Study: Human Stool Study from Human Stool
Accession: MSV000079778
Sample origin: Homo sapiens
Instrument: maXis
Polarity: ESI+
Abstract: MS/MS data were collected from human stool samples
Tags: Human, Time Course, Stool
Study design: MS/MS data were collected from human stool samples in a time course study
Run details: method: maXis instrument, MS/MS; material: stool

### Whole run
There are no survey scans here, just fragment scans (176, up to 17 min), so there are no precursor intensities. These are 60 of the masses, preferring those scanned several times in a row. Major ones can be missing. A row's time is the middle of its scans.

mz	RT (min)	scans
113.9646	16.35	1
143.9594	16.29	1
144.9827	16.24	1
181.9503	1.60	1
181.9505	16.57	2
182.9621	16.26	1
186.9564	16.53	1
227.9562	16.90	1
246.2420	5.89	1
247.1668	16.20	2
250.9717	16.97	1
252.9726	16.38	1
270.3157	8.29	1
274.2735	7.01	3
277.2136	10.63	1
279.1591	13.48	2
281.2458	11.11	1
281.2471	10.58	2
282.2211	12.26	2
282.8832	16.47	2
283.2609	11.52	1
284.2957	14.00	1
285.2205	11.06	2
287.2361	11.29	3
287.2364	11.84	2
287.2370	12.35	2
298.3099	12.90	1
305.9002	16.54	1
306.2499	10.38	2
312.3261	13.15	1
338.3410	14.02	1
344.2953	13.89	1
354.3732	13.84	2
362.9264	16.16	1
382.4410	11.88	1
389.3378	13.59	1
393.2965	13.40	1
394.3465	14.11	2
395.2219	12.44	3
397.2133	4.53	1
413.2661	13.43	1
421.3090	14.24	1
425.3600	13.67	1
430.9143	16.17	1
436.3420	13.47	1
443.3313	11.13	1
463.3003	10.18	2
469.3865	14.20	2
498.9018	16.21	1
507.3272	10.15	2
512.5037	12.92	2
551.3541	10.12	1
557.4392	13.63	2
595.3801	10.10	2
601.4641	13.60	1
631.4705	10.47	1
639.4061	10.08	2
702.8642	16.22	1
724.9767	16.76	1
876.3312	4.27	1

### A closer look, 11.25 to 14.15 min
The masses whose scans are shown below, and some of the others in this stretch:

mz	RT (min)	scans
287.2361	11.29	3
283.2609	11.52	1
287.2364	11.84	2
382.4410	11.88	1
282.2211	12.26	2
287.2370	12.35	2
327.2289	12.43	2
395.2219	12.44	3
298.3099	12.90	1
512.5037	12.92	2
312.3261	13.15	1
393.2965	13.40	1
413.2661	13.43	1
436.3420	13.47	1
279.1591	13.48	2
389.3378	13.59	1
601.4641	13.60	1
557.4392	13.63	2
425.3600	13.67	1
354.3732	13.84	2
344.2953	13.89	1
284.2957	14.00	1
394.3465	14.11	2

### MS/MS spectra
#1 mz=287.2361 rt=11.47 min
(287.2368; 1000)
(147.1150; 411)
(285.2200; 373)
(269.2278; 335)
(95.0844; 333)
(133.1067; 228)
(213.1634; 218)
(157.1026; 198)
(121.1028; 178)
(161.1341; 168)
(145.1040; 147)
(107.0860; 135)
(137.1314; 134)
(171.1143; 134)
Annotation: Composition C20H31O+; not identified further.
Annotated peaks:
- 95.0844 C7H11+
- 107.0860 C8H11+
- 121.1028 C9H13+
- 137.1314 C10H17+
- 147.1150 C11H15+
- 157.1026 C12H13+
- 161.1341 C12H17+
- 213.1634 C16H21+ (C4H10O lost)
- 269.2278 C20H29+ (H2O lost)
- 287.2368 C20H31O+ precursor
Structure candidates, most likely first:
- Methandriol, CC12CCC(O)CC1=CCC1C2CCC2(C)C1CCC2(C)O as [M+H-H2O]+ (0.10)
- CC1=CCC2C3CC=C4CC(O)CCC4(C)C3CCC12C as [M+H]+ (0.04)
- other (0.86)

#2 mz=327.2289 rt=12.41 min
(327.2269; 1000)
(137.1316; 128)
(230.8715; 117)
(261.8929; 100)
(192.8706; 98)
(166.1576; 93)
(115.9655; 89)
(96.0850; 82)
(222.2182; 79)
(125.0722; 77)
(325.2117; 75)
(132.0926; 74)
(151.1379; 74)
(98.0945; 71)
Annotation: Ion formula probably C20H32NaO2+. This scan alone may not settle the call.

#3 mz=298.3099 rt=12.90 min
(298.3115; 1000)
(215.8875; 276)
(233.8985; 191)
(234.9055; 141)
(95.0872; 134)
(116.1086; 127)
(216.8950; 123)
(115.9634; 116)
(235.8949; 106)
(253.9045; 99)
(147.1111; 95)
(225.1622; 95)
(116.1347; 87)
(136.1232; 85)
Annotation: Ion formula probably C19H40NO+.

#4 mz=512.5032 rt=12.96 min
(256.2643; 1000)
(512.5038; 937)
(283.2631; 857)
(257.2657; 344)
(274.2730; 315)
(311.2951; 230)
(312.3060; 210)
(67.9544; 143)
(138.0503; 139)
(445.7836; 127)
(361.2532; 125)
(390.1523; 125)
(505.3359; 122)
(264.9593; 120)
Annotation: Ion formula probably C32H66NO3+.

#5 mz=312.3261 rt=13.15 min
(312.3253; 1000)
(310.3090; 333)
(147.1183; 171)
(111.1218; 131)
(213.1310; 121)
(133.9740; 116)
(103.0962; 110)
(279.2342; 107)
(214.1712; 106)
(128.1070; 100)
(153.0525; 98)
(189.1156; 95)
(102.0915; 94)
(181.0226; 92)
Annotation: Ion formula probably C20H42NO+.

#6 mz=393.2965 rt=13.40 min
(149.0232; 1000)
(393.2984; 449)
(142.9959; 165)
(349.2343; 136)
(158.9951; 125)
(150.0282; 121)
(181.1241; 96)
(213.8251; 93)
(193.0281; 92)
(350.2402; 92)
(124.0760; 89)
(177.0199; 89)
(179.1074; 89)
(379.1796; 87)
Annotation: Ion formula probably C22H42NaO4+. This scan alone may not settle the call.

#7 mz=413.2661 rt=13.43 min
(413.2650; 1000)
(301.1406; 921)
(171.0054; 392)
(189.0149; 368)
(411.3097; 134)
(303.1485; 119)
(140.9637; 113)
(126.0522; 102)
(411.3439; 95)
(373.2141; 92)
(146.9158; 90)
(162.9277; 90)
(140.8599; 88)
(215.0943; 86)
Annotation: Tentatively Diisooctyl phthalate, CC(C)CCCCCOC(=O)c1ccccc1C(=O)OCCCCCC(C)C or a related isomer (C24H38O4, [M+Na]+). Class: Benzene and substituted derivatives.
Annotated peaks:
- 189.0149 C8H6NaO4+
- 301.1406 C16H22NaO4+
- 413.2650 C24H38NaO4+ precursor

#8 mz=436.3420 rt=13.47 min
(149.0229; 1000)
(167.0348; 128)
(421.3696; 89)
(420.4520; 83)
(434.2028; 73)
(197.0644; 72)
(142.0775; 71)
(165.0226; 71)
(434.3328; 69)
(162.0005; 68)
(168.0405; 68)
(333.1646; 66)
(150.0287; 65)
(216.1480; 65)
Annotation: Ion formula probably C26H46NO4+. Class: Benzene and substituted derivatives.
Annotated peaks:
- 149.0229 C8H5O3+
- 167.0348 C8H7O4+
Structure candidates for C26H42O4 [M+NH4]+, most likely first:
- Dinonyl phthalate, CCCCCCCCCOC(=O)c1ccccc1C(=O)OCCCCCCCCC (0.13)
- Octyl decyl phthalate, CCCCCCCCCCOC(=O)c1ccccc1C(=O)OCCCCCCCC (0.07)
- 2-octadecoxycarbonylbenzoic acid, CCCCCCCCCCCCCCCCCCOC(=O)c1ccccc1C(=O)O (0.06)
- bis(2-ethylheptyl) benzene-1,2-dicarboxylate, CCCCCC(CC)COC(=O)c1ccccc1C(=O)OCC(CC)CCCCC (0.06)
- other (0.68)

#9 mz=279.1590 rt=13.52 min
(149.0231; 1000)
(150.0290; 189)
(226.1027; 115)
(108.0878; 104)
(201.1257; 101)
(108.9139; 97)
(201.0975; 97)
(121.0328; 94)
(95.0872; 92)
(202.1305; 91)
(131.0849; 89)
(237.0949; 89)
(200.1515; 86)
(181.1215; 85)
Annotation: Composition C16H23O4+; not identified further. Class: Benzene and substituted derivatives.
Annotated peaks:
- 95.0872 C7H11+
- 131.0849 C10H11+
- 149.0231 C8H5O3+
- 181.1215 C11H17O2+ (C5H6O2 lost)
- 201.1257 C14H17O+ (C2H6O3 lost)
Structure candidates for C16H22O4 [M+H]+, most likely first:
- Dibutyl phthalate, CCCCOC(=O)c1ccccc1C(=O)OCCCC (0.09)
- Octyl hydrogen phthalate, CCCCCCCCOC(=O)c1ccccc1C(=O)O (0.04)
- other (0.87)

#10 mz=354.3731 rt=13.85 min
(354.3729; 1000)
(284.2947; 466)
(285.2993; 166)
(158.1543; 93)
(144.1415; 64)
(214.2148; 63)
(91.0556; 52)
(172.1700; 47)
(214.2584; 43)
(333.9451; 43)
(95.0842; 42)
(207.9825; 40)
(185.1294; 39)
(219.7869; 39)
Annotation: Likely formula C23H47NO ([M+H]+, ion C23H48NO+).
Annotated peaks:
- 95.0842 C7H11+
- 158.1543 C9H20NO+
- 172.1700 C10H22NO+
- 214.2148 C13H28NO+
- 284.2947 C18H38NO+ (C5H10 lost)
- 354.3729 C23H48NO+ precursor
Structure candidates for C23H47NO [M+H]+, most likely first:
- amylamine-C18:0, CCCCCCCCCCCCCCCCCC(=O)NCCCCC (0.06)
- N-(3-methylbutyl)octadecanamide, CCCCCCCCCCCCCCCCCC(=O)NCCC(C)C (0.04)
- other (0.90)

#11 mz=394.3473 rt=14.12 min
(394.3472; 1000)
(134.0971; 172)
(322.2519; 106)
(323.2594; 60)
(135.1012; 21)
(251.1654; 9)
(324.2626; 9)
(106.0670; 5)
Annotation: Putatively DODPA (C28H43N, [M+H]+): CC(C)(C)CC(C)(C)c1ccc(Nc2ccc(C(C)(C)CC(C)(C)C)cc2)cc1.
Annotated peaks:
- 134.0971 C9H12N+
- 322.2519 C23H32N+ from *C(C)(C)c1ccc(Nc2ccc(C(C)(C)CC(C)(C)C)cc2)cc1
- 394.3472 C28H44N+ precursor

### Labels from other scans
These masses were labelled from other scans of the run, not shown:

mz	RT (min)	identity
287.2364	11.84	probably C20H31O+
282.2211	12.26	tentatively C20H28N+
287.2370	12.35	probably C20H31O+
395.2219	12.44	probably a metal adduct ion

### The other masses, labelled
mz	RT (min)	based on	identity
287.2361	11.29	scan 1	C20H31O+
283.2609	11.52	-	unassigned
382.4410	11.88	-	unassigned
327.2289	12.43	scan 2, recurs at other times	tentatively C20H32NaO2+ (perhaps background, or a peak's tail)
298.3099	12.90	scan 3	tentatively C19H40NO+
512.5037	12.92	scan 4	tentatively C32H66NO3+
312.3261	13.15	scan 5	tentatively C20H42NO+
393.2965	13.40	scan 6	tentatively C22H42NaO4+
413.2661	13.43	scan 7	tentatively Diisooctyl phthalate or an isomer, C24H38O4 [M+Na]+, usually a lab contaminant
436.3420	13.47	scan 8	tentatively C26H46NO4+
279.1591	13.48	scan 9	C16H23O4+
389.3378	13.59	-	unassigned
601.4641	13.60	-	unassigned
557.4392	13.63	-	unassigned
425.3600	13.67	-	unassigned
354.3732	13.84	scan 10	probably C23H47NO [M+H]+
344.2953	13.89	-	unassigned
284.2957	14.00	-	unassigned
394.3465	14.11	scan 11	putatively DODPA, C28H43N [M+H]+, usually a lab contaminant